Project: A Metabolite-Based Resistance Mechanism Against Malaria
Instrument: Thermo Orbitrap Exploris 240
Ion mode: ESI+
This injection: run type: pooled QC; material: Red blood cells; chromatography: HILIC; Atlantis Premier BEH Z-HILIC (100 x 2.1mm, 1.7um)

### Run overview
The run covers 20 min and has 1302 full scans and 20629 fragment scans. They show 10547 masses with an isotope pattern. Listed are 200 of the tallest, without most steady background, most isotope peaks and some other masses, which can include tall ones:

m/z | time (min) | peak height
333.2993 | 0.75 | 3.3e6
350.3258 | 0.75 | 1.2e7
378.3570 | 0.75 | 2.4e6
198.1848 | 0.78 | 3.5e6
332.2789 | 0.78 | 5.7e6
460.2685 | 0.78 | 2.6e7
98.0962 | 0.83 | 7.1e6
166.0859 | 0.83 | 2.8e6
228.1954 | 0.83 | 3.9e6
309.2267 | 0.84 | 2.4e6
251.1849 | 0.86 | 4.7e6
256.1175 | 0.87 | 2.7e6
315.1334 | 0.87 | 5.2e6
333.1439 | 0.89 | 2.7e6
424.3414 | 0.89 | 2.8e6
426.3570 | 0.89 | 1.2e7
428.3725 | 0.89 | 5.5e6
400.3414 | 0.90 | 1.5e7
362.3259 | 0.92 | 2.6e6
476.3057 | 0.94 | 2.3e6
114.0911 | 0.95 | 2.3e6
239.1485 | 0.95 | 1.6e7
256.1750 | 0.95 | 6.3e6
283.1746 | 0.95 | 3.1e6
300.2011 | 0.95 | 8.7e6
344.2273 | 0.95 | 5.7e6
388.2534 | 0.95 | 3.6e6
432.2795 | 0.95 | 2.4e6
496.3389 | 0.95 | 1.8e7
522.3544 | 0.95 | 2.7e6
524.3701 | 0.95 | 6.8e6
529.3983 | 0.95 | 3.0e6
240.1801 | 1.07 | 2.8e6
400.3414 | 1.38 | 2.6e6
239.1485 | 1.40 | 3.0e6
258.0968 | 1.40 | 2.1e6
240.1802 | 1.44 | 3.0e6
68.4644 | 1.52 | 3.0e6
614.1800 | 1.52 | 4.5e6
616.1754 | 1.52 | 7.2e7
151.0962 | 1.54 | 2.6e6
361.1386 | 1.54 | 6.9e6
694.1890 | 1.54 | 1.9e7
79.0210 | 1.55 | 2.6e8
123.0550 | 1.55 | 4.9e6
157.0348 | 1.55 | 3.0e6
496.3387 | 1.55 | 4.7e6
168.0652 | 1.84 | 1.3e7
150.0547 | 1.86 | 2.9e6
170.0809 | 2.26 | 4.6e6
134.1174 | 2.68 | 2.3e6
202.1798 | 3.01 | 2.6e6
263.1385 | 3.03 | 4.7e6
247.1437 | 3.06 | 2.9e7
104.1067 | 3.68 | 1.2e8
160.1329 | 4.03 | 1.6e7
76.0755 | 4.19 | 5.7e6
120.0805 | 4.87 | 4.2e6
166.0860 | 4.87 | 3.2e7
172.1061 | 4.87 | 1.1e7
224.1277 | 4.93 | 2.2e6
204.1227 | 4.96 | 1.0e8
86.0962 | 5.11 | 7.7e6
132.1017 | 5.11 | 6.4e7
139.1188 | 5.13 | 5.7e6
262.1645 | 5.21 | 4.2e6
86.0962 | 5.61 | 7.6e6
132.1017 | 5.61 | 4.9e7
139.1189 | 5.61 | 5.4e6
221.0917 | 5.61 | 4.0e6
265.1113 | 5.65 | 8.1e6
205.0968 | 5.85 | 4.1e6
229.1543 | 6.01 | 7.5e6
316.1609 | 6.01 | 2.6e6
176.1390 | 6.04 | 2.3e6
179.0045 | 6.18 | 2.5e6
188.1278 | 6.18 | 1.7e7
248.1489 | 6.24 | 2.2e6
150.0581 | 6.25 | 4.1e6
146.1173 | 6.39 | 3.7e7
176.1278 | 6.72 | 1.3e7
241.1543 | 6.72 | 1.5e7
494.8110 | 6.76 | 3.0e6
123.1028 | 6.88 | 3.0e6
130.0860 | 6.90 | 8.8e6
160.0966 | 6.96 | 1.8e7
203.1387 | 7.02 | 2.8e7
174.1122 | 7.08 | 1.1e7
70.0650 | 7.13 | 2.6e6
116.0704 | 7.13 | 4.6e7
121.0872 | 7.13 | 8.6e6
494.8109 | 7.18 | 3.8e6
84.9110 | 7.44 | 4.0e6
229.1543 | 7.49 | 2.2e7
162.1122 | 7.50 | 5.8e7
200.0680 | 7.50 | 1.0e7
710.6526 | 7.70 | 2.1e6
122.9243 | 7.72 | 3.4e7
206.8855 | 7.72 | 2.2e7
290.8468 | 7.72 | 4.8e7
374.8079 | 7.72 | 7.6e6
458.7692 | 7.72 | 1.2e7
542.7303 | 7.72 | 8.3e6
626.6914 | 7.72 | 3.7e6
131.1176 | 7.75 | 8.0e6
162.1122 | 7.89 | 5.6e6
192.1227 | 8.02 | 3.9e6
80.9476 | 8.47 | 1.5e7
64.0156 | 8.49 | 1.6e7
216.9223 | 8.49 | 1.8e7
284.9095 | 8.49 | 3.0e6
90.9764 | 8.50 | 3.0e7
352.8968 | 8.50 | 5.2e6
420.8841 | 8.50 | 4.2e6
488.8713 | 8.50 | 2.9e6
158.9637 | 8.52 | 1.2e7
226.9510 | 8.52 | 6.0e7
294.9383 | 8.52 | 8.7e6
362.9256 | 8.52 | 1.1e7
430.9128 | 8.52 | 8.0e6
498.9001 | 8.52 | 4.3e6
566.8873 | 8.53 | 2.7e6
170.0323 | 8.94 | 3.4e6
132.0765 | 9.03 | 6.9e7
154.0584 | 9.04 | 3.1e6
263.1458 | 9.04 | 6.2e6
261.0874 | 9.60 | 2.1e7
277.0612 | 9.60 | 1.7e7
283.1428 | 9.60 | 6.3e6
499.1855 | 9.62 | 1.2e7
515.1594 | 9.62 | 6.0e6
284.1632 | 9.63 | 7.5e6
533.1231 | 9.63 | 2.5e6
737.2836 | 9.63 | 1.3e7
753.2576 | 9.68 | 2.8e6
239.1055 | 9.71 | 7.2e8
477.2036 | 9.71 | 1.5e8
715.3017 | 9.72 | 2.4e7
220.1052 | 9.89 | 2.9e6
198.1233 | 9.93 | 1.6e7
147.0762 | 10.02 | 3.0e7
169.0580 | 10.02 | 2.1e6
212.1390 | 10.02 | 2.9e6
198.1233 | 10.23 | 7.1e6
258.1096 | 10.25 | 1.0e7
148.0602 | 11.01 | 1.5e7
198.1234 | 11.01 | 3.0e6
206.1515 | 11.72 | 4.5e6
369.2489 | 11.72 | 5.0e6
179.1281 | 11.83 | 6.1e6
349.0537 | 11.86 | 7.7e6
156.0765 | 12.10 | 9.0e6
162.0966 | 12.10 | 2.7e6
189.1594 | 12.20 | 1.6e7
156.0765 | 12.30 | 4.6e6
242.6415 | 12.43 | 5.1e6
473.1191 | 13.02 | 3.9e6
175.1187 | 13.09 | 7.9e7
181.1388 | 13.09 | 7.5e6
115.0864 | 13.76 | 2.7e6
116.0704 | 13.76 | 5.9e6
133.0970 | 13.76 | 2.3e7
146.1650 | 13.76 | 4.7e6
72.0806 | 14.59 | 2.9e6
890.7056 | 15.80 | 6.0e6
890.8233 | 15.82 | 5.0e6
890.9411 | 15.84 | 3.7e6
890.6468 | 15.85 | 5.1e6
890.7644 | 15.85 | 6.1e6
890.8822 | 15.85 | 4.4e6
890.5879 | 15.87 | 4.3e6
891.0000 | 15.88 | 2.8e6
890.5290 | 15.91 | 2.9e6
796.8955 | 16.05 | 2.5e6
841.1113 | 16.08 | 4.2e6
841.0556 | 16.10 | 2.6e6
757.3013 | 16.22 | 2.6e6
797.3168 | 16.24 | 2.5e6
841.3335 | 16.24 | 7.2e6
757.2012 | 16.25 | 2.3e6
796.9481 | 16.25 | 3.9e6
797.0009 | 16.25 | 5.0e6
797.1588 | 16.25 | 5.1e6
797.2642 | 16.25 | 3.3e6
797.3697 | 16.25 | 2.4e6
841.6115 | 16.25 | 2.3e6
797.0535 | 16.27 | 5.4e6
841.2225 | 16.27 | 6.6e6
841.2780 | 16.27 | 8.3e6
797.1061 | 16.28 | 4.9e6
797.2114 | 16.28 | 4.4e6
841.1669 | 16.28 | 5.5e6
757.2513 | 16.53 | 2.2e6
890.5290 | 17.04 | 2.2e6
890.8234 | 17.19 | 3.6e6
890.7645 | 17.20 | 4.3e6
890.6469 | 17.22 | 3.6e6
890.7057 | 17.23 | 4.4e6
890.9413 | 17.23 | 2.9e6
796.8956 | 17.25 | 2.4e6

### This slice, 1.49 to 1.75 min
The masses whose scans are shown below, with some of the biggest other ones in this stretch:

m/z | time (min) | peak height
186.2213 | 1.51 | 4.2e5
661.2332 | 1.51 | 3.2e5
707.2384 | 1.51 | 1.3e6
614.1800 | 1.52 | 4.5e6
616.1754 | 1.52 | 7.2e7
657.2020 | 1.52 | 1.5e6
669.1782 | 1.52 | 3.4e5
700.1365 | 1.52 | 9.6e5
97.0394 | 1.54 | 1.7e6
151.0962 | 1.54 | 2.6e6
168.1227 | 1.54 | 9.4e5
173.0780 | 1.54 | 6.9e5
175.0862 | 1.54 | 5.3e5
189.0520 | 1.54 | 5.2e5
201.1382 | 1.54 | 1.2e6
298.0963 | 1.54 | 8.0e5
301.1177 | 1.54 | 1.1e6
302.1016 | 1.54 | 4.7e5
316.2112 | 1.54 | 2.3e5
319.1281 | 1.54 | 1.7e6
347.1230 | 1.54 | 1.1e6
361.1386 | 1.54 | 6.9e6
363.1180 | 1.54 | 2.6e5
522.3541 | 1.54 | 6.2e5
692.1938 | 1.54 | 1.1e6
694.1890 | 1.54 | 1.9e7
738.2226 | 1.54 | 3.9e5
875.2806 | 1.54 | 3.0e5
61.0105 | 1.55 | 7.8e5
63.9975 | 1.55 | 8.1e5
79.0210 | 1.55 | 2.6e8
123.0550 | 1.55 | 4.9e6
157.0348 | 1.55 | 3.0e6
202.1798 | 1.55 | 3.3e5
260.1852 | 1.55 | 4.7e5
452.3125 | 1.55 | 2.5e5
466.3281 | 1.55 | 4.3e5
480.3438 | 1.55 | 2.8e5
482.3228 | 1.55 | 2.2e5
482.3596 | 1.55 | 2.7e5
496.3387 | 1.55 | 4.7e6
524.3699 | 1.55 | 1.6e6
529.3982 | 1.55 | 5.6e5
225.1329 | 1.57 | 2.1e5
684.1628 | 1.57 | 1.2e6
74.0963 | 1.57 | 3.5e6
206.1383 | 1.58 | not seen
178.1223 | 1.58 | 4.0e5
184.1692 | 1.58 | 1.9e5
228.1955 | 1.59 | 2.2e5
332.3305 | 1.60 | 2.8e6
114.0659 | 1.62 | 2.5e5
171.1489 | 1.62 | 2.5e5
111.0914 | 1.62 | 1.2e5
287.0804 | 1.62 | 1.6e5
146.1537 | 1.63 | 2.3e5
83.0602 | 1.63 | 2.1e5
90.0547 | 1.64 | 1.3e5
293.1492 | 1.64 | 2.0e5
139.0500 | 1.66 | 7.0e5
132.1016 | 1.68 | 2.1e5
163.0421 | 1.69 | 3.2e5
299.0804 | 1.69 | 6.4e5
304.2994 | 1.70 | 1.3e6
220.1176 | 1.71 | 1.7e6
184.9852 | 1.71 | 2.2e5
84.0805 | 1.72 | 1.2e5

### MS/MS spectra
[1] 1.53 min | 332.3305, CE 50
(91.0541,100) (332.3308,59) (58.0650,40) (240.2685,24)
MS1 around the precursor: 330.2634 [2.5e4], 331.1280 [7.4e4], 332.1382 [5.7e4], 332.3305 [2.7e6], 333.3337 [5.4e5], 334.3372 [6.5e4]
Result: [M]+ of C23H42N: Benzyl-dimethyl-tetradecylammonium, CCCCCCCCCCCCCC[N+](C)(C)Cc1ccccc1, or an isomer much like it.
Peak assignments:
58.0650: C3H8N+
91.0541: C7H7+
240.2685: C16H34N+ (C7H8 lost)
332.3308: precursor

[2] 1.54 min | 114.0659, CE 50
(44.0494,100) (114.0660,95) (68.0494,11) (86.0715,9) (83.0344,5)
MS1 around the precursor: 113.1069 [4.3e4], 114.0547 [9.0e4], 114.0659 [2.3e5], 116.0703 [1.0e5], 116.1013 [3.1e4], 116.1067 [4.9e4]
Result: [M+H]+ of C4H7N3O, probably Creatinine, CN1CC(=O)NC1=N.
Possible structures for C4H7N3O [M+H]+ (probability):
Creatinine, CN1CC(=O)NC1=N, p=0.85
other, p=0.15
Peak assignments:
44.0494: C2H6N+ (C2H2N2O lost)
86.0715: C3H8N3+ (CO lost)
114.0660: precursor

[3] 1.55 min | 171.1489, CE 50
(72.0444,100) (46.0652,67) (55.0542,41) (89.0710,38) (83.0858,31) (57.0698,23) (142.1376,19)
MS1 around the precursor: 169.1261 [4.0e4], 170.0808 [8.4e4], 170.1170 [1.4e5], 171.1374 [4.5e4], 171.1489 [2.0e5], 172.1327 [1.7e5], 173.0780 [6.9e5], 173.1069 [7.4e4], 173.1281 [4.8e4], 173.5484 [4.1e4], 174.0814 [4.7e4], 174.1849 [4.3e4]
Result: [M+H]+ of C9H18N2O: 3-Cyclohexyl-1,1-dimethylurea, CN(C)C(=O)NC1CCCCC1.
Possible structures for C9H18N2O [M+H]+ (probability):
3-Cyclohexyl-1,1-dimethylurea, CN(C)C(=O)NC1CCCCC1, p=0.91
other, p=0.09
Peak assignments:
46.0652: C2H8N+
55.0542: C4H7+
57.0698: C4H9+
72.0444: C3H6NO+ (C6H13N lost)
83.0858: C6H11+ (*C1CCCCC1)
89.0710: C3H9N2O+ (C6H10 lost)

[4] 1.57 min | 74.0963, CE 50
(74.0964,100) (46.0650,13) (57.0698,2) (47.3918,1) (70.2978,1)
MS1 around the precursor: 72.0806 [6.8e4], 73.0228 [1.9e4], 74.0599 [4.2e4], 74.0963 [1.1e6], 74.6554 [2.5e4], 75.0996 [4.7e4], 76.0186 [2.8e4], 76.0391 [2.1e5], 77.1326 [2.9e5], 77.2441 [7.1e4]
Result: Ion formula C4H12N+; adduct and structure open.
Peak assignments:
46.0650: C2H8N+ (C2H4 lost)
57.0698: C4H9+ (NH3 lost)
74.0964: precursor

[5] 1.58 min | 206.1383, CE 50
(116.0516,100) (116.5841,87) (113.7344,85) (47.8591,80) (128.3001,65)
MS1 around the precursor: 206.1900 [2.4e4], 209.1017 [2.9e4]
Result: Ion formula C9H20NO4+; adduct and structure open. A better scan would help confirm this. Some main peaks are unassigned, so the spectrum may be mixed.

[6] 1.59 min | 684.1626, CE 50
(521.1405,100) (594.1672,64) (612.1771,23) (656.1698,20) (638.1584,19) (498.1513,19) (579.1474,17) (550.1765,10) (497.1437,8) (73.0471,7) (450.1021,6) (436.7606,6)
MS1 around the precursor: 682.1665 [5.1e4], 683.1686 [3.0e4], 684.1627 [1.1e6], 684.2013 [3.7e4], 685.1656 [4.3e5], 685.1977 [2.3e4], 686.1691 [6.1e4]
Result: Neutral losses: CO to 656.1698, CH2O2 to 638.1584. Tentative formulas, best first: C24H35N3O18P+ 0.11.

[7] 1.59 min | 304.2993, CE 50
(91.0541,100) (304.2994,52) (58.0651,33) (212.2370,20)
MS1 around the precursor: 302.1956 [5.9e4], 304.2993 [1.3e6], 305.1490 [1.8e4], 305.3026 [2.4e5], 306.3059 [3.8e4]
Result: [M]+ of C21H38N: Benzododecinium, CCCCCCCCCCCC[N+](C)(C)Cc1ccccc1, or an isomer much like it.
Peak assignments:
58.0651: C3H8N+
91.0541: C7H7+
212.2370: C14H30N+ (C7H8 lost)
304.2994: precursor

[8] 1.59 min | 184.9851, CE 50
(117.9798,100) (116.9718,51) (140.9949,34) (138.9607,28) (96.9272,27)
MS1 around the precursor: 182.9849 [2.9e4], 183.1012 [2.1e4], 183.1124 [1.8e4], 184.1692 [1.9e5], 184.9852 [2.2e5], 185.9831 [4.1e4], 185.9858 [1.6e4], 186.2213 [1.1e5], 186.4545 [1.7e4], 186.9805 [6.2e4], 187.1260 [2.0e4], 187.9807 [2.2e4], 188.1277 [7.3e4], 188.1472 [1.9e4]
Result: Reads as inorganic or metal-containing ion.

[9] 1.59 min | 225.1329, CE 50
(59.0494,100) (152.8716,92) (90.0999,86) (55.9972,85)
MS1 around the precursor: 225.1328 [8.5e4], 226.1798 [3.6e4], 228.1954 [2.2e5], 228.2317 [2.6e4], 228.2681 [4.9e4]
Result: Tentative composition C9H21O6+. Some main peaks are unassigned, so the spectrum may be mixed.

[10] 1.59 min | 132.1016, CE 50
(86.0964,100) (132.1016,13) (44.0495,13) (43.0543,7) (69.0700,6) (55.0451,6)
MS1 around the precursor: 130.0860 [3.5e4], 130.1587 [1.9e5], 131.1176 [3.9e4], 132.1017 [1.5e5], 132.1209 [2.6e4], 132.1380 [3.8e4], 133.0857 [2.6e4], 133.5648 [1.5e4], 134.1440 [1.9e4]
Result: [M+H]+ of C6H13NO2; probably Leucine, CC(C)CC(N)C(=O)O or a near isomer.
Peak assignments:
43.0543: C3H7+ (C3H7NO2 lost)
44.0495: C2H6N+ (C4H8O2 lost)
69.0700: C5H9+ (CH5NO2 lost)
86.0964: C5H12N+ (CH2O2 lost)
132.1016: precursor

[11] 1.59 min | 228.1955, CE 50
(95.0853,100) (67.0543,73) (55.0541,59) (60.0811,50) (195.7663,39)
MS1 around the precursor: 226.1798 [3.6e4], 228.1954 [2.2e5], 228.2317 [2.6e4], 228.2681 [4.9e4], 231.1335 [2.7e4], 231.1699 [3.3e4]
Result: Likely formula C13H25NO2 ([M+H]+, ion C13H26NO2+).
Peak assignments:
55.0541: C4H7+
60.0811: C3H10N+
67.0543: C5H7+
95.0853: C7H11+

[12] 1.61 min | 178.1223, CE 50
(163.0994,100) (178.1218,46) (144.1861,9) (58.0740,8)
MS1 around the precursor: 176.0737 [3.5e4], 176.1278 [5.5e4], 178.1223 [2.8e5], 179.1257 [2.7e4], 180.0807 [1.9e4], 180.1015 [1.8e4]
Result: Likely formula C11H15NO ([M+H]+, ion C11H16NO+).
Possible structures for C11H15NO [M+H]+ (probability):
2-ethyl-5,6,7,8-tetrahydro-1H-quinolin-4-one, CCc1cc(=O)c2c([nH]1)CCCC2, p=0.14
other, p=0.86
Peak assignments:
163.0994: C10H13NO+•
178.1218: precursor

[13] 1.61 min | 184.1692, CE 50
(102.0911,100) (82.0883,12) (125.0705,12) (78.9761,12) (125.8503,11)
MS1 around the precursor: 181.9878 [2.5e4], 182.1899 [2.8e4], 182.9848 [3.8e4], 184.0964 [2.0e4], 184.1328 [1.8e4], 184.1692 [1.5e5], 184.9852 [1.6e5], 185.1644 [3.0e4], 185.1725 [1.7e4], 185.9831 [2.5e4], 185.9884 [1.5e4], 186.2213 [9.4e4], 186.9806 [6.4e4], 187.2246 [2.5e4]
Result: Ion formula C11H22NO+; adduct and structure open.
Peak assignments:
102.0911: C5H12NO+ (C6H10 lost)

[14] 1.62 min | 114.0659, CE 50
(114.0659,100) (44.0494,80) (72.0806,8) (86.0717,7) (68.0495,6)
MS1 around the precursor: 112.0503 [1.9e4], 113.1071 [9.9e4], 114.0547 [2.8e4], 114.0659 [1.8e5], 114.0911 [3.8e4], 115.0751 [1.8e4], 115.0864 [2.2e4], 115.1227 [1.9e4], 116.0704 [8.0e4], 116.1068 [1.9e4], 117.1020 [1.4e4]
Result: [M+H]+ of C4H7N3O, probably Creatinine, CN1CC(=O)NC1=N. Likely class: Carboxylic acids and derivatives.
Possible structures for C4H7N3O [M+H]+ (probability):
Creatinine, CN1CC(=O)NC1=N, p=0.86
other, p=0.14
Peak assignments:
44.0494: C2H6N+ (C2H2N2O lost)
86.0717: C3H8N3+ (CO lost)
114.0659: precursor

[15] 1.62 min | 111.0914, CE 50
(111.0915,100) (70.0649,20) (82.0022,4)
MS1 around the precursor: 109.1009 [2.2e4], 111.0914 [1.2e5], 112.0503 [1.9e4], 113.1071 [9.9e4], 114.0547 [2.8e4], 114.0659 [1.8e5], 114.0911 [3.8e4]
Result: Ion formula C6H11N2+; adduct and structure open. A better scan would help confirm this.
Peak assignments:
70.0649: C4H8N+ (C2H3N lost)
111.0915: precursor

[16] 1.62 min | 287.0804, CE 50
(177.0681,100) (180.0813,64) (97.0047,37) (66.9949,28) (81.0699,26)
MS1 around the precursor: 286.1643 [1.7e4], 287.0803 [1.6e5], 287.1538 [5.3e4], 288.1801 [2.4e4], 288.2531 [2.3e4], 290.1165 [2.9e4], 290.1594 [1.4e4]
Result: Likely formula C9H20O6P2 ([M+H]+, ion C9H21O6P2+).
Possible structures for C9H20O6P2 [M+H]+ (probability):
CCC1(COP(C)(=O)OC)COP(C)(=O)OC1, p=0.40
other, p=0.60
Peak assignments:
81.0699: C6H9+
97.0047: CH6O3P+
177.0681: C7H14O3P+

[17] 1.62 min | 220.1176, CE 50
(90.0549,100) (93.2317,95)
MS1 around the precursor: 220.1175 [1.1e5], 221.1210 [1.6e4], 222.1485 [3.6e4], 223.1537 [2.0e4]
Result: Likely formula C9H17NO5 ([M+H]+, ion C9H18NO5+). A better scan would help confirm this.
Possible structures for C9H17NO5 [M+H]+ (probability):
pantothenic acid, CC(C)(CO)C(O)C(=O)NCCC(=O)O, p=0.33
other, p=0.67
Peak assignments:
90.0549: C3H8NO2+

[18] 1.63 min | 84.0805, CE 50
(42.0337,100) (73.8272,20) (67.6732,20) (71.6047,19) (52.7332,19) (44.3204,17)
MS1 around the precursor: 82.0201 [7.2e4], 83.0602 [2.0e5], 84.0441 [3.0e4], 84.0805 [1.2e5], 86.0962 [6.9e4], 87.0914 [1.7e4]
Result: Ion formula C5H10N+; adduct and structure open. A better scan would help confirm this.
Peak assignments:
42.0337: C2H4N+ (C3H6 lost)

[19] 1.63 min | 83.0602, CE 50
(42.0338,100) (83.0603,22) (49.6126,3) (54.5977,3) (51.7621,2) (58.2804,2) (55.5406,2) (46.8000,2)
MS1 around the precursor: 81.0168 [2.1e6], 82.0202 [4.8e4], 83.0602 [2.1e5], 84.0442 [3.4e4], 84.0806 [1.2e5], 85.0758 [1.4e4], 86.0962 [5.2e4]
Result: Ion formula C4H7N2+; adduct and structure open. A better scan would help confirm this.
Peak assignments:
42.0338: C2H4N+ (C2H3N lost)
83.0603: precursor

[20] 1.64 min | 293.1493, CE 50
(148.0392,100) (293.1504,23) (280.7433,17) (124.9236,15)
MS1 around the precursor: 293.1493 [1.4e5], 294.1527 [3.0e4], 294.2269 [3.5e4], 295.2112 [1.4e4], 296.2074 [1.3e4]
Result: Tentative composition C15H21N2O4+. A better scan would help confirm this.
Peak assignments:
148.0392: C8H6NO2+
293.1504: precursor

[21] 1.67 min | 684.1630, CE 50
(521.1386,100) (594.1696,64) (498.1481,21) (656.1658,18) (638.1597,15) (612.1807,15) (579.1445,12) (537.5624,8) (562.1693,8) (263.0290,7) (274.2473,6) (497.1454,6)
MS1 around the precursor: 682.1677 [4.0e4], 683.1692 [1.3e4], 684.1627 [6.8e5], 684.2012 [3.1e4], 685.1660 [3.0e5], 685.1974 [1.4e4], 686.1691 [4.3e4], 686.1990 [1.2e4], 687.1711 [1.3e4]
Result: Tentative formulas, best first: C24H35N3O18P+ 0.23.

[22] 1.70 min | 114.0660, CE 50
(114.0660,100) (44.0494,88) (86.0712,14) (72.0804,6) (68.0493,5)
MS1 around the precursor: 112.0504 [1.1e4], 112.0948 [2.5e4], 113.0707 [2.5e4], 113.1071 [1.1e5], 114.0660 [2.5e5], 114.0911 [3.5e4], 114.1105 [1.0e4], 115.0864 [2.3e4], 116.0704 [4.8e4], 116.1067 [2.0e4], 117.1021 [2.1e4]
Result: [M+H]+ of C4H7N3O, probably Creatinine, CN1CC(=O)NC1=N.
Possible structures for C4H7N3O [M+H]+ (probability):
Creatinine, CN1CC(=O)NC1=N, p=0.86
other, p=0.14
Peak assignments:
44.0494: C2H6N+ (C2H2N2O lost)
86.0712: C3H8N3+ (CO lost)
114.0660: precursor

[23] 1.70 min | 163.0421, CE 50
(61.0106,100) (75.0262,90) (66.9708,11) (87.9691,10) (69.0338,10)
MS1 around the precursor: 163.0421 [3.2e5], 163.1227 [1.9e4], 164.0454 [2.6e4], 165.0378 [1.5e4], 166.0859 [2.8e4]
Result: Ion formula C6H11O3S+; adduct and structure open.
Possible structures for C6H10O3S [M+H]+ (probability):
5-methylsulfanyl-3-oxopentanoic acid, CSCCC(=O)CC(=O)O, p=0.49
1,2-dihydroxy-5-(methylthio)pent-1-en-3-one, CSCCC(=O)C(O)=CO, p=0.08
other, p=0.43
Peak assignments:
61.0106: C2H5S+
69.0338: C4H5O+ (C2H6O2S lost)
75.0262: C3H7S+ (C3H4O3 lost)

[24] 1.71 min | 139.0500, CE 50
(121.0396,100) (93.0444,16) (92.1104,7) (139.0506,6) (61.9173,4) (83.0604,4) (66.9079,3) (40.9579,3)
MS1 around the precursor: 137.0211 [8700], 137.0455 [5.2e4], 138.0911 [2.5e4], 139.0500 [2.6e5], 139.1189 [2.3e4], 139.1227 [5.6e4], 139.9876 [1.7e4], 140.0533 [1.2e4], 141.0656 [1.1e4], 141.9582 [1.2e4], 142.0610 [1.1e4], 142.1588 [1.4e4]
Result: [M+H]+ of C6H6N2O2; best candidate, uncertain: Urocanic acid, O=C(O)C=Cc1cnc[nH]1.
Possible structures for C6H6N2O2 [M+H]+ (probability):
Urocanic acid, O=C(O)C=Cc1cnc[nH]1, p=0.52
2-aminonicotinic acid, Nc1ncccc1C(=O)O, p=0.04
other, p=0.44
Peak assignments:
93.0444: C5H5N2+ (CH2O2 lost)
121.0396: C6H5N2O+ (H2O lost)
139.0506: precursor

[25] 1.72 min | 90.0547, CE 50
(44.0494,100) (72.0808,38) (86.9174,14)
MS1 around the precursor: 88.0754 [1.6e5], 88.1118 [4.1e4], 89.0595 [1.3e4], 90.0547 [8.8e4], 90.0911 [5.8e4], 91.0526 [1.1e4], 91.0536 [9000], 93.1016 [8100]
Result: Likely formula C3H7NO2 ([M+H]+, ion C3H8NO2+).
Possible structures for C3H7NO2 [M+H]+ (probability):
Alanine, CC(N)C(=O)O, p=0.11
Sarcosine, CNCC(=O)O, p=0.04
other, p=0.85
Peak assignments:
44.0494: C2H6N+ (CH2O2 lost)

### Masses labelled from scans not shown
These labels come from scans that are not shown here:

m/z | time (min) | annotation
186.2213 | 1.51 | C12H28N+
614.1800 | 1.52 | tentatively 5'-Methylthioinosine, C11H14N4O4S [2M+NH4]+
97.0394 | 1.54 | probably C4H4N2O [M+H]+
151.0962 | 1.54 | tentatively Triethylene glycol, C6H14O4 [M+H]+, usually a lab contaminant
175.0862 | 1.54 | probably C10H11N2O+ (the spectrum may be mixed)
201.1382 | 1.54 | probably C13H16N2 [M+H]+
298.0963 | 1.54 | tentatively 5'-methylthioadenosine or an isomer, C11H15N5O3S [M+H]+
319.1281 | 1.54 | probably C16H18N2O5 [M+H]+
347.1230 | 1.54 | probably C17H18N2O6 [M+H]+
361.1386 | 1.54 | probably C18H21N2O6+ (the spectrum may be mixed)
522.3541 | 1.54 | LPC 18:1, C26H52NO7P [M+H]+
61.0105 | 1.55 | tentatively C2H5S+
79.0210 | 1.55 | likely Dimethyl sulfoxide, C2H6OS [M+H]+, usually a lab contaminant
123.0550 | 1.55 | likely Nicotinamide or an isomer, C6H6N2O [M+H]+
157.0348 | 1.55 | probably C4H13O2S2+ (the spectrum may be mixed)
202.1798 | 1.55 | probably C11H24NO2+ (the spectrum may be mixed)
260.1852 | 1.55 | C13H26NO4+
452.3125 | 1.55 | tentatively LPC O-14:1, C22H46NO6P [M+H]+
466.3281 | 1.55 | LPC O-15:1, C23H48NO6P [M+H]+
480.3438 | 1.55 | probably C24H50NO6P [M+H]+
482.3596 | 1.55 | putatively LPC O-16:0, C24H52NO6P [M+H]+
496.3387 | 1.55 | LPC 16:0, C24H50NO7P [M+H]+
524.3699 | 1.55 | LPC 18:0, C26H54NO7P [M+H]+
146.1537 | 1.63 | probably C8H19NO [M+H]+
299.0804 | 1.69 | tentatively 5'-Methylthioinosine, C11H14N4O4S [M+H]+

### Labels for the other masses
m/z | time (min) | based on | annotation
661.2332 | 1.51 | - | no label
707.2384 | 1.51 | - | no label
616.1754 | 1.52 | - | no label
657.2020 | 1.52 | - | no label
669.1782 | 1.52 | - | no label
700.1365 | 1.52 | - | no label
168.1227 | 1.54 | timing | probably [M+NH4]+ of the molecule that gives 151.0962 (tentatively Triethylene glycol), usually a lab contaminant
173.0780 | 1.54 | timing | probably [M+Na]+ of the molecule that gives 151.0962 (tentatively Triethylene glycol), usually a lab contaminant
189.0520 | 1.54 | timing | probably [M+K]+ of the molecule that gives 151.0962 (tentatively Triethylene glycol), usually a lab contaminant
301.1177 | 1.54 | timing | probably [M+H-H2O]+ of the molecule that gives 319.1281 (C16H18N2O5)
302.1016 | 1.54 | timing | probably [M+H-NH3]+ of the molecule that gives 319.1281 (C16H18N2O5)
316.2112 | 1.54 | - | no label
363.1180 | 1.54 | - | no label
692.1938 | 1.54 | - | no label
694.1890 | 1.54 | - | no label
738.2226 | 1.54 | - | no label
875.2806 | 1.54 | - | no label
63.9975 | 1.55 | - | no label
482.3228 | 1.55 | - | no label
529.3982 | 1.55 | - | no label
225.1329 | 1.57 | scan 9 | tentatively C9H21O6+ (the spectrum may be mixed)
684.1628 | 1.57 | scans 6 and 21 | no label
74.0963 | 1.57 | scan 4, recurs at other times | C4H12N+ (perhaps background, or a peak's tail)
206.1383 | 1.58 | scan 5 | probably C9H20NO4+ (the spectrum may be mixed) (not in the survey scan, so doubtful)
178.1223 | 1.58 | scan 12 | probably C11H15NO [M+H]+
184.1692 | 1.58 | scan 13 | C11H22NO+
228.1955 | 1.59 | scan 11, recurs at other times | probably C13H25NO2 [M+H]+ (perhaps background, or a peak's tail)
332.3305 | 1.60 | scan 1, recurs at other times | Benzyl-dimethyl-tetradecylammonium or an isomer, C23H42N [M]+, usually a lab contaminant (perhaps background, or a peak's tail)
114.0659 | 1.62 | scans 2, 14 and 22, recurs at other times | likely Creatinine, C4H7N3O [M+H]+ (perhaps background, or a peak's tail)
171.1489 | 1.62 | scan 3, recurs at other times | 3-Cyclohexyl-1,1-dimethylurea, C9H18N2O [M+H]+ (perhaps background, or a peak's tail)
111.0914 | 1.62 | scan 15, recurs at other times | probably C6H11N2+ (perhaps background, or a peak's tail)
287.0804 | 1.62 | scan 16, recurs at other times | probably C9H20O6P2 [M+H]+ (perhaps background, or a peak's tail)
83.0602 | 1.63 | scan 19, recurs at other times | probably C4H7N2+ (perhaps background, or a peak's tail)
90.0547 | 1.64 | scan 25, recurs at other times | probably C3H7NO2 [M+H]+ (perhaps background, or a peak's tail)
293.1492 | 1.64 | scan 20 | tentatively C15H21N2O4+
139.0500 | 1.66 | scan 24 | tentatively Urocanic acid, C6H6N2O2 [M+H]+
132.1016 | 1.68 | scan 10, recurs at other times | likely Leucine or an isomer, C6H13NO2 [M+H]+ (perhaps background, or a peak's tail)
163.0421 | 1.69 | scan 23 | C6H11O3S+
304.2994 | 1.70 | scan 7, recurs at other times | Benzododecinium or an isomer, C21H38N [M]+, usually a lab contaminant (perhaps background, or a peak's tail)
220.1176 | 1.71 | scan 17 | probably C9H17NO5 [M+H]+
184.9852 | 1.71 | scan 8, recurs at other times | probably an inorganic or metal-containing ion (perhaps background, or a peak's tail)
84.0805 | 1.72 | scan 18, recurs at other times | probably C5H10N+ (perhaps background, or a peak's tail)

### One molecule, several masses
- At 1.54 min, 4 masses probably come from one molecule, tentatively Triethylene glycol (C6H14O4), usually a lab contaminant: 151.0962 [M+H]+, 173.0780 [M+Na]+, 168.1227 [M+NH4]+ and 189.0520 [M+K]+.
- At 1.54 min, 3 masses probably come from one molecule, C16H18N2O5: 319.1281 [M+H]+, 301.1177 [M+H-H2O]+ and 302.1016 [M+H-NH3]+.